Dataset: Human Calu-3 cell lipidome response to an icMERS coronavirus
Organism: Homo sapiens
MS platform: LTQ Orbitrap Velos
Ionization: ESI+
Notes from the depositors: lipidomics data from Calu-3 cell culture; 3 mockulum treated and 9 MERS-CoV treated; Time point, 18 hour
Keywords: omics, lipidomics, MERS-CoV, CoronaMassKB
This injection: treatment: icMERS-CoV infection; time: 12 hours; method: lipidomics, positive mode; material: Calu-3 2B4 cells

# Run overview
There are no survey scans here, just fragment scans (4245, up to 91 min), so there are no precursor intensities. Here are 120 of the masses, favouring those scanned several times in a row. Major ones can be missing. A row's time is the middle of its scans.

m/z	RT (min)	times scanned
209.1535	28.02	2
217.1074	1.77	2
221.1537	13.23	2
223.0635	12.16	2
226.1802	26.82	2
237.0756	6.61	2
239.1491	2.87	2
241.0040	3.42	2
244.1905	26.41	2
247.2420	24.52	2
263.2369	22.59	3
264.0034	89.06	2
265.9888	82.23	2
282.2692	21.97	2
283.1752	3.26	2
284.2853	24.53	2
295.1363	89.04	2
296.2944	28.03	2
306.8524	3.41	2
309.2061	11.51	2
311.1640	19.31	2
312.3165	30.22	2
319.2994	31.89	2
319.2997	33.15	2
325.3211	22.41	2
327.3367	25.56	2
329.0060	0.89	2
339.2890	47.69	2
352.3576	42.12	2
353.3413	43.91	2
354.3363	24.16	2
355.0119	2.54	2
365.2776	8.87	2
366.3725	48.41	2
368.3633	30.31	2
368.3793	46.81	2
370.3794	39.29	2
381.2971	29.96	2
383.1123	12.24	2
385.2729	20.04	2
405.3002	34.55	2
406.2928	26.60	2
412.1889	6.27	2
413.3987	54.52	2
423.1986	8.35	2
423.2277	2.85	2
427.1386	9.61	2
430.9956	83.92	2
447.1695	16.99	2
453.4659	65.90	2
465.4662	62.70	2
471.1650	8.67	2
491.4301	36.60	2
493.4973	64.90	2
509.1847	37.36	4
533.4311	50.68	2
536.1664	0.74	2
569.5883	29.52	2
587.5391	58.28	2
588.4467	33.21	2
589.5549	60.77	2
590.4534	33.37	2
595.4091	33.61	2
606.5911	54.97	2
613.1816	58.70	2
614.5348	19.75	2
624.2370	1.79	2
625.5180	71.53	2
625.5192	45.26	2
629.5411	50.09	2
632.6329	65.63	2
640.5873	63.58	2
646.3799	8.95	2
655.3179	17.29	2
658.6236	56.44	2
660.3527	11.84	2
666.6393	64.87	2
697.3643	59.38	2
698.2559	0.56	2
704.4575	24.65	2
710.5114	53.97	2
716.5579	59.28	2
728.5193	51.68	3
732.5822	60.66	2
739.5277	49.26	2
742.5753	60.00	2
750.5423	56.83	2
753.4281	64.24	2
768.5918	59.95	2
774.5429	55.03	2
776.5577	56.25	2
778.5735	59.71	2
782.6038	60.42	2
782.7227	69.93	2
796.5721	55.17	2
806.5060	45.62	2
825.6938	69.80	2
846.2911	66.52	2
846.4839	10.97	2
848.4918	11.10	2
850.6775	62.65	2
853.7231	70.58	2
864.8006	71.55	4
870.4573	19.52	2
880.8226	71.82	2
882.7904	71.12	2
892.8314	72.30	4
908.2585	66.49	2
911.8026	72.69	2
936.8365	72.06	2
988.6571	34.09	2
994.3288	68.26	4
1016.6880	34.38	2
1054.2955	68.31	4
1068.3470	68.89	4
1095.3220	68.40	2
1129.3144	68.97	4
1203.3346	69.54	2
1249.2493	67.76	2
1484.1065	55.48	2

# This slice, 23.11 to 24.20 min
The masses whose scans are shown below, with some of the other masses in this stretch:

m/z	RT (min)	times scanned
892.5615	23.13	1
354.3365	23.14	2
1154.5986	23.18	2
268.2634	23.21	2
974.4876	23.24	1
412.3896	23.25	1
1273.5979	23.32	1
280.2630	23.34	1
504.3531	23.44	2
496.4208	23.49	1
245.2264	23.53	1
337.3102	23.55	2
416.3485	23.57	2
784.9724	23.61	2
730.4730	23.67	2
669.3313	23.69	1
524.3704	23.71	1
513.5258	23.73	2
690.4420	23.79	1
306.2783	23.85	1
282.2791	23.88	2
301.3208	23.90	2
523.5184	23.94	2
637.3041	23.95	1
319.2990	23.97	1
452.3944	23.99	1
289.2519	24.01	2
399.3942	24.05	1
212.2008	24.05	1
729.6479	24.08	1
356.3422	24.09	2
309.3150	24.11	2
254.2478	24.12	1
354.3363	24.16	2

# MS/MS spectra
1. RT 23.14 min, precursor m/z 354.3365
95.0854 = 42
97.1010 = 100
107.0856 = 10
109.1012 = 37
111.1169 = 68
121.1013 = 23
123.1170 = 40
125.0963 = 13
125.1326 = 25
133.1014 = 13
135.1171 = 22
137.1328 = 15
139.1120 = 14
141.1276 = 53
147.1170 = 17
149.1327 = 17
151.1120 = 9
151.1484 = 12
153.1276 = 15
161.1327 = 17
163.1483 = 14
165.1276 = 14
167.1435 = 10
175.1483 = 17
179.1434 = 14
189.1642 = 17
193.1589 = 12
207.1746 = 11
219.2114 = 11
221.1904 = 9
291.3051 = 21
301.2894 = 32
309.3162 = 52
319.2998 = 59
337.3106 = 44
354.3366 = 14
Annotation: Composition C22H44NO2+; not identified further.
Assigned peaks:
  m/z 95.0854 C7H11+
  m/z 97.1010 C7H13+
  m/z 107.0856 C8H11+
  m/z 109.1012 C8H13+
  m/z 111.1169 C8H15+
  m/z 121.1013 C9H13+
  m/z 123.1170 C9H15+
  m/z 125.0963 C8H13O+
  m/z 125.1326 C9H17+
  m/z 133.1014 C10H13+
  m/z 135.1171 C10H15+
  m/z 137.1328 C10H17+
  m/z 139.1120 C9H15O+
  m/z 141.1276 C9H17O+
  m/z 147.1170 C11H15+
  m/z 149.1327 C11H17+
  m/z 151.1120 C10H15O+
  m/z 151.1484 C11H19+
  m/z 153.1276 C10H17O+
  m/z 161.1327 C12H17+
  m/z 163.1483 C12H19+
  m/z 165.1276 C11H17O+
  m/z 167.1435 C11H19O+
  m/z 175.1483 C13H19+
  m/z 179.1434 C12H19O+
  m/z 189.1642 C14H21+
  m/z 193.1589 C13H21O+
  m/z 291.3051 C21H39+ (CH5NO2 lost)
  m/z 301.2894 C22H37+ (2 H2O + NH3 lost)
  m/z 309.3162 C21H41O+ (CH3NO lost)
  m/z 319.2998 C22H39O+ (H2O + NH3 lost)
  m/z 337.3106 C22H41O2+ (NH3 lost)
  m/z 354.3366 precursor

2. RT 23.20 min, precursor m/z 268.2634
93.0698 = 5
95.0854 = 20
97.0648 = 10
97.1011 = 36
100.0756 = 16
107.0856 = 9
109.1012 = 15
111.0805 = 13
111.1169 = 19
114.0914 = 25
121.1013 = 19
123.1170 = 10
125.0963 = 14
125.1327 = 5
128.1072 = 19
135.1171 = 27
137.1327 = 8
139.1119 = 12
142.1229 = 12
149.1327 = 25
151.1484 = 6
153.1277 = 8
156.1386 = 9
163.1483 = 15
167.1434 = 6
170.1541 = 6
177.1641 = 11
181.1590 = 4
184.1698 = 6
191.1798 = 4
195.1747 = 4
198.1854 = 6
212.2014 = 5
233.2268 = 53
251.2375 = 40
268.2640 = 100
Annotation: Probably FA 17:1 amide, C17H33NO, as [M+H]+.
Assigned peaks:
  m/z 93.0698 C7H9+
  m/z 95.0854 C7H11+
  m/z 97.0648 C6H9O+
  m/z 97.1011 C7H13+
  m/z 100.0756 C5H10NO+
  m/z 107.0856 C8H11+
  m/z 109.1012 C8H13+
  m/z 111.0805 C7H11O+
  m/z 111.1169 C8H15+
  m/z 114.0914 C6H12NO+
  m/z 121.1013 C9H13+
  m/z 123.1170 C9H15+
  m/z 125.0963 C8H13O+
  m/z 125.1327 C9H17+
  m/z 128.1072 C7H14NO+
  m/z 135.1171 C10H15+
  m/z 137.1327 C10H17+
  m/z 139.1119 C9H15O+
  m/z 142.1229 C8H16NO+
  m/z 151.1484 C11H19+
  m/z 153.1277 C10H17O+
  m/z 156.1386 C9H18NO+
  m/z 167.1434 C11H19O+
  m/z 170.1541 C10H20NO+ (C7H14 lost)
  m/z 181.1590 C12H21O+ (C5H13N lost)
  m/z 184.1698 C11H22NO+ (C6H12 lost)
  m/z 191.1798 C14H23+
  m/z 195.1747 C13H23O+ (C4H11N lost)
  m/z 198.1854 C12H24NO+ (C5H10 lost)
  m/z 212.2014 C13H26NO+ (C4H8 lost)
  m/z 233.2268 C17H29+ (H2O + NH3 lost)
  m/z 251.2375 C17H31O+ (NH3 lost)
  m/z 268.2640 precursor

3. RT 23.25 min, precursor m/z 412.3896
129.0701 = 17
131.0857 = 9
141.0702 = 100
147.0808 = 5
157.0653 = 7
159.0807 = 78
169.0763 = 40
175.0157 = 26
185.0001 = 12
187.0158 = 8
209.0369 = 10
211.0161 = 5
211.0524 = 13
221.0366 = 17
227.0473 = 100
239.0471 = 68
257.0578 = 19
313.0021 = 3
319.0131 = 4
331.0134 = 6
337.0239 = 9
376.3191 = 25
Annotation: Low-mass fragments fit 141.0702 C11H9+, 131.0857 C10H11+, 129.0701 C10H9+. No confident formula. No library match.

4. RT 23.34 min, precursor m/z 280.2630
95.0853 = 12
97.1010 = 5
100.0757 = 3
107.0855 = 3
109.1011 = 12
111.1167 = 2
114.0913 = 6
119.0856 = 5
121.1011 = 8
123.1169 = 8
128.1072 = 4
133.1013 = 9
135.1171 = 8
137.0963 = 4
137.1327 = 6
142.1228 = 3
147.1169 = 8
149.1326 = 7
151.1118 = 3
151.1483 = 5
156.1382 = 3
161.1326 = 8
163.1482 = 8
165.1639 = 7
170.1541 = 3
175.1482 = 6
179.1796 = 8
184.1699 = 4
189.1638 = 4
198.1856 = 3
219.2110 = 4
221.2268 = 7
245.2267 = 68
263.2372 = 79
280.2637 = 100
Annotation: Composition C18H34NO+; not identified further. Likely class: Fatty Acyls.
Assigned peaks:
  m/z 95.0853 C7H11+
  m/z 97.1010 C7H13+
  m/z 109.1011 C8H13+
  m/z 114.0913 C6H12NO+
  m/z 119.0856 C9H11+
  m/z 121.1011 C9H13+
  m/z 123.1169 C9H15+
  m/z 128.1072 C7H14NO+
  m/z 133.1013 C10H13+
  m/z 135.1171 C10H15+
  m/z 137.0963 C9H13O+
  m/z 137.1327 C10H17+
  m/z 142.1228 C8H16NO+
  m/z 147.1169 C11H15+
  m/z 149.1326 C11H17+
  m/z 151.1118 C10H15O+
  m/z 151.1483 C11H19+
  m/z 163.1482 C12H19+
  m/z 165.1639 C12H21+
  m/z 179.1796 C13H23+
  m/z 184.1699 C11H22NO+ (C7H12 lost)
  m/z 219.2110 C16H27+ (C2H7NO lost)
  m/z 221.2268 C16H29+ (C2H5NO lost)
  m/z 245.2267 C18H29+ (H2O + NH3 lost)
  m/z 263.2372 C18H31O+ (NH3 lost)
  m/z 280.2637 precursor

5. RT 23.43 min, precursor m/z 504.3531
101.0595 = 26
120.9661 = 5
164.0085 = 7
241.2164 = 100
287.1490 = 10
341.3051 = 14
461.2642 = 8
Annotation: Formula candidates: C26H50NO8+ 0.76. Assuming C26H50NO8+: fragments: 341.3051 C21H41O3+, 287.1490 C14H23O6+, 241.2164 C15H29O2+, 101.0595 C5H9O2+. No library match.

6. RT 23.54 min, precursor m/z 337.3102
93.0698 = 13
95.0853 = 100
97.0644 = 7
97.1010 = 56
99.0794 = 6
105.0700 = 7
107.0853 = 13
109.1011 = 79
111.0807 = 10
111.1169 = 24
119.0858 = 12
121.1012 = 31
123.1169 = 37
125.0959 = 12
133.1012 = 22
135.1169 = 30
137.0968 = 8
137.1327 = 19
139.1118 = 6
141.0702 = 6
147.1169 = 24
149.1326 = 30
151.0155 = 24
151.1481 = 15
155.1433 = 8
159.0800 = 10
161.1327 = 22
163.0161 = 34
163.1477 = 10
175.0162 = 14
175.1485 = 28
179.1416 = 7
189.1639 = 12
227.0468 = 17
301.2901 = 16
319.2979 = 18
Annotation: C22H41O2+; most likely C22H40O2 as [M+H]+. No structure assigned.
Assigned peaks:
  m/z 93.0698 C7H9+
  m/z 95.0853 C7H11+
  m/z 97.0644 C6H9O+
  m/z 97.1010 C7H13+
  m/z 105.0700 C8H9+
  m/z 107.0853 C8H11+
  m/z 109.1011 C8H13+
  m/z 111.0807 C7H11O+
  m/z 111.1169 C8H15+
  m/z 119.0858 C9H11+
  m/z 121.1012 C9H13+
  m/z 123.1169 C9H15+
  m/z 125.0959 C8H13O+
  m/z 133.1012 C10H13+
  m/z 135.1169 C10H15+
  m/z 137.0968 C9H13O+
  m/z 137.1327 C10H17+
  m/z 139.1118 C9H15O+
  m/z 147.1169 C11H15+
  m/z 149.1326 C11H17+
  m/z 151.1481 C11H19+
  m/z 155.1433 C10H19O+
  m/z 161.1327 C12H17+
  m/z 163.1477 C12H19+
  m/z 175.1485 C13H19+
  m/z 301.2901 C22H37+ (2 H2O lost)

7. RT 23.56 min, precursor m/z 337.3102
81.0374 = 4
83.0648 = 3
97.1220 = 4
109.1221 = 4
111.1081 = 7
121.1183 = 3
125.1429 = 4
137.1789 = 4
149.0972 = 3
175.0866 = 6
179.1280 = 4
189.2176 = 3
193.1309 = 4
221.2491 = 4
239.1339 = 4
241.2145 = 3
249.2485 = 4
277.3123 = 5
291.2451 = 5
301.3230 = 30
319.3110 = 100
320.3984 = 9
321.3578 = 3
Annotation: Composition C22H41O2+; not identified further. A better scan would help confirm this. Much of the strong signal is not assigned to this ion.

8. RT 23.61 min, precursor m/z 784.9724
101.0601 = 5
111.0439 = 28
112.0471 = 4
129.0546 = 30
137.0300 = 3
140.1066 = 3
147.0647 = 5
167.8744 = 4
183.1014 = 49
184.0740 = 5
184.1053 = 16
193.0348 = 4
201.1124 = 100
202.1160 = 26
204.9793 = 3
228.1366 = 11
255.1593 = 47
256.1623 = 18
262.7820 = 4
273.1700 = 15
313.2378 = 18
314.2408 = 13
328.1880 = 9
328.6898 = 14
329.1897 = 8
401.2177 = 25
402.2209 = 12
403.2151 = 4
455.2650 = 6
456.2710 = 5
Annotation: Low-mass fragments fit 129.0546 C6H9O3+, 111.0439 C6H7O2+, 101.0601 C5H9O2+. No confident formula. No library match.

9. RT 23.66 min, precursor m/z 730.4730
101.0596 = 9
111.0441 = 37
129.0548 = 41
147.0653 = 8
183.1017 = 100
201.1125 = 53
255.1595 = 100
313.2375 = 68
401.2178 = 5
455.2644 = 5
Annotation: Ion formula probably C38H68NO12+.
Assigned peaks:
  m/z 101.0596 C5H9O2+
  m/z 111.0441 C6H7O2+
  m/z 129.0548 C6H9O3+
  m/z 147.0653 C6H11O4+
  m/z 183.1017 C10H15O3+
  m/z 201.1125 C10H17O4+
  m/z 255.1595 C14H23O4+
  m/z 313.2375 C18H33O4+
  m/z 401.2178 C20H33O8+
  m/z 455.2644 C24H39O8+

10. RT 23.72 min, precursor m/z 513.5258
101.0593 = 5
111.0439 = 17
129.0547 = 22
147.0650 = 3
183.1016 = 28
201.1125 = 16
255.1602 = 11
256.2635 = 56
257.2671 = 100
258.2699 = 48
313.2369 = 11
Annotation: Possibly a dimer of the ion at 257.2671. Low-mass fragments fit 129.0547 C6H9O3+, 111.0439 C6H7O2+. No confident formula. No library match.

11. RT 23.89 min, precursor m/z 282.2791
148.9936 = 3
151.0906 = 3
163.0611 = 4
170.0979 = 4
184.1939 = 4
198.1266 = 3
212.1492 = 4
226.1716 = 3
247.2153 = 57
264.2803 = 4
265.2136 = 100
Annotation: Composition C18H36NO+; not identified further. A better scan would help confirm this. Much of the strong signal is not assigned to this ion.

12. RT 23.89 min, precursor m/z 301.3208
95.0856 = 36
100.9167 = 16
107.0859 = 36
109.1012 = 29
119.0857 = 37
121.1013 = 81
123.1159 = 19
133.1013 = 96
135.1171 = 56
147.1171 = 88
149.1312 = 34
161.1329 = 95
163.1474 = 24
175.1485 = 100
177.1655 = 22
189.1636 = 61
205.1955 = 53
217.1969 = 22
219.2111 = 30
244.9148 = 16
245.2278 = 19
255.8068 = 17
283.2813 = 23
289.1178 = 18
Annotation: Low-mass fragments fit 95.0856 C7H11+. No confident formula. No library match.

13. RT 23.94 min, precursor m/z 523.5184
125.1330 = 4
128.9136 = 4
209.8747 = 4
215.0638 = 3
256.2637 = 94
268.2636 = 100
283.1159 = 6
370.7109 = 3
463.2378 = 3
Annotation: C33H67N2O2+; most likely C33H66N2O2 as [M+H]+. No structure assigned. Likely class: Fatty Acyls.
Ranked candidates for C33H66N2O2 [M+H]+:
  N-[(hexadecanoylamino)methyl]hexadecanamide, CCCCCCCCCCCCCCCC(=O)NCNC(=O)CCCCCCCCCCCCCCC (0.39)
  something else (0.61)
Assigned peaks:
  m/z 256.2637 C16H34NO+
  m/z 268.2636 C17H34NO+

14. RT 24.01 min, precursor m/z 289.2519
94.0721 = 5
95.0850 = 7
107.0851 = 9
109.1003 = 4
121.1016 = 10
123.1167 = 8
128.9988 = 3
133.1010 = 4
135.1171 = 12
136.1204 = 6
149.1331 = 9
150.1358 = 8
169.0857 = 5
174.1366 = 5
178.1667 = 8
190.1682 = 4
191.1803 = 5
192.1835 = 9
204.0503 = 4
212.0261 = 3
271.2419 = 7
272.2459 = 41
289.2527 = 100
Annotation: Composition C20H33O+; not identified further.

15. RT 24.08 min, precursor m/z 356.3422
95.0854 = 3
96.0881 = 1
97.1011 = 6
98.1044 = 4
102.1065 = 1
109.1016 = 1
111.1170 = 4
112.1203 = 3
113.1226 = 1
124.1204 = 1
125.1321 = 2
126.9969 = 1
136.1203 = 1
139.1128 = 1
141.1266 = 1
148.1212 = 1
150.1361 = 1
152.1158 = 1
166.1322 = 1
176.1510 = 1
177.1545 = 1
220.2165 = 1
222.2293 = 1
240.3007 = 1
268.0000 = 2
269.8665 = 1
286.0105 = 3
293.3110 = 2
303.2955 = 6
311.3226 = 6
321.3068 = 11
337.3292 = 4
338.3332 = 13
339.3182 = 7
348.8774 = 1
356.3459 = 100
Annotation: Precursor loses H2O to 338.3332. Low-mass fragments fit 125.1321 C9H17+, 111.1170 C8H15+, 109.1016 C8H13+, 97.1011 C7H13+, 95.0854 C7H11+. No confident formula. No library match.

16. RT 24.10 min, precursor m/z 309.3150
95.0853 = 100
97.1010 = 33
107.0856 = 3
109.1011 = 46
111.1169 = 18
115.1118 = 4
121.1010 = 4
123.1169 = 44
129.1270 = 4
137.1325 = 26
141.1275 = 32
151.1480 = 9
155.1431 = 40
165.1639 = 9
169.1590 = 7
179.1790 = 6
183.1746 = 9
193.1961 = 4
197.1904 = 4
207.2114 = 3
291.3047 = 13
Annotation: Composition C21H41O+; not identified further.
Assigned peaks:
  m/z 95.0853 C7H11+
  m/z 97.1010 C7H13+
  m/z 109.1011 C8H13+
  m/z 111.1169 C8H15+
  m/z 115.1118 C7H15O+
  m/z 121.1010 C9H13+
  m/z 123.1169 C9H15+
  m/z 137.1325 C10H17+
  m/z 141.1275 C9H17O+
  m/z 151.1480 C11H19+
  m/z 155.1431 C10H19O+
  m/z 165.1639 C12H21+
  m/z 169.1590 C11H21O+
  m/z 179.1790 C13H23+
  m/z 183.1746 C12H23O+
  m/z 193.1961 C14H25+
  m/z 291.3047 C21H39+ (H2O lost)

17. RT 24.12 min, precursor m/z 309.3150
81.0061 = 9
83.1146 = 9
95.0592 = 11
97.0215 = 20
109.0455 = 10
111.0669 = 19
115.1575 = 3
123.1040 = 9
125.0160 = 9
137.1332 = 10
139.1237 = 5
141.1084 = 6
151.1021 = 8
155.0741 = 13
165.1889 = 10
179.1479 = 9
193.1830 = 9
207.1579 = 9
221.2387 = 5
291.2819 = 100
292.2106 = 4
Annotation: Composition C21H41O+; not identified further. A better scan would help confirm this. Much of the strong signal is not assigned to this ion.

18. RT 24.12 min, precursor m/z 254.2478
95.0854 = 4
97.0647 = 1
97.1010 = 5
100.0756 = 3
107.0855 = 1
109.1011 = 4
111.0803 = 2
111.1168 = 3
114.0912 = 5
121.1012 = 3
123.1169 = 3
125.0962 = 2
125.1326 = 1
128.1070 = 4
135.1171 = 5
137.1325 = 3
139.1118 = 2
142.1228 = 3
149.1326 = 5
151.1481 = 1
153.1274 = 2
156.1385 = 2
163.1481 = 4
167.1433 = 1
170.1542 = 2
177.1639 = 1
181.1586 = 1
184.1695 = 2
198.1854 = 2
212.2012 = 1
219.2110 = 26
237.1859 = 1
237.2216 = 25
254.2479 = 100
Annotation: C16H32NO+; most likely C16H31NO as [M+H]+. No structure assigned. Likely class: Fatty Acyls.
Assigned peaks:
  m/z 95.0854 C7H11+
  m/z 97.0647 C6H9O+
  m/z 97.1010 C7H13+
  m/z 100.0756 C5H10NO+
  m/z 107.0855 C8H11+
  m/z 109.1011 C8H13+
  m/z 111.0803 C7H11O+
  m/z 111.1168 C8H15+
  m/z 114.0912 C6H12NO+
  m/z 121.1012 C9H13+
  m/z 123.1169 C9H15+
  m/z 125.0962 C8H13O+
  m/z 125.1326 C9H17+
  m/z 128.1070 C7H14NO+
  m/z 135.1171 C10H15+
  m/z 137.1325 C10H17+
  m/z 139.1118 C9H15O+
  m/z 142.1228 C8H16NO+
  m/z 153.1274 C10H17O+
  m/z 156.1385 C9H18NO+ (C7H14 lost)
  m/z 167.1433 C11H19O+ (C5H13N lost)
  m/z 170.1542 C10H20NO+ (C6H12 lost)
  m/z 177.1639 C13H21+
  m/z 184.1695 C11H22NO+ (C5H10 lost)
  m/z 198.1854 C12H24NO+ (C4H8 lost)
  m/z 212.2012 C13H26NO+ (C3H6 lost)
  m/z 219.2110 C16H27+ (H2O + NH3 lost)
  m/z 237.2216 C16H29O+ (NH3 lost)
  m/z 254.2479 precursor

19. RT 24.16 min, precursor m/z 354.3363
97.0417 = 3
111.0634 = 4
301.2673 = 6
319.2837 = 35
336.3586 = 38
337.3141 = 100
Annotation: Ion formula probably C22H44NO2+.

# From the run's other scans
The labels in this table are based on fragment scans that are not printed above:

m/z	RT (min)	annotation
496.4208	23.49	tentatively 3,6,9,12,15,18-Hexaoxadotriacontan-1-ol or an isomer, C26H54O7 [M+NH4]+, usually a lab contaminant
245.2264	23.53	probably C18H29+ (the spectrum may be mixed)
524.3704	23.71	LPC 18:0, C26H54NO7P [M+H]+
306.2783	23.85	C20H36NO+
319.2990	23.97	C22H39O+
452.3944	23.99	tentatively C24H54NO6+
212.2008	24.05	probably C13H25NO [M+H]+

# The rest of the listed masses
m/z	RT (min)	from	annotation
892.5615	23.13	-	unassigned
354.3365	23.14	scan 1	C22H44NO2+
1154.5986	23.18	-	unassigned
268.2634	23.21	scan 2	likely FA 17:1 amide, C17H33NO [M+H]+, usually a lab contaminant
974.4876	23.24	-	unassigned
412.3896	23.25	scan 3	unassigned
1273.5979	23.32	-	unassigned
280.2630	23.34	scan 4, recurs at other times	C18H34NO+ (perhaps background, or a peak's tail)
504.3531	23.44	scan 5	unassigned
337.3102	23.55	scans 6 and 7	probably C22H40O2 [M+H]+
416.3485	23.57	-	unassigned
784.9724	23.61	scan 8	unassigned
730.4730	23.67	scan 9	tentatively C38H68NO12+
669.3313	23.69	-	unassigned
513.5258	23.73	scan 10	unassigned
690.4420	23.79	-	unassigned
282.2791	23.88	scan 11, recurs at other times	probably C18H36NO+ (the spectrum may be mixed) (perhaps background, or a peak's tail)
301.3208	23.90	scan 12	unassigned
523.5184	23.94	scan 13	probably C33H66N2O2 [M+H]+
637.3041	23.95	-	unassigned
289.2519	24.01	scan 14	probably C20H33O+
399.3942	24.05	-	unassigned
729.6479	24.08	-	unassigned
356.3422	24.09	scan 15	unassigned
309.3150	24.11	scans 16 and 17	C21H41O+
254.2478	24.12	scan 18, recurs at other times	probably C16H31NO [M+H]+ (perhaps background, or a peak's tail)
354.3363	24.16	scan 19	tentatively C22H44NO2+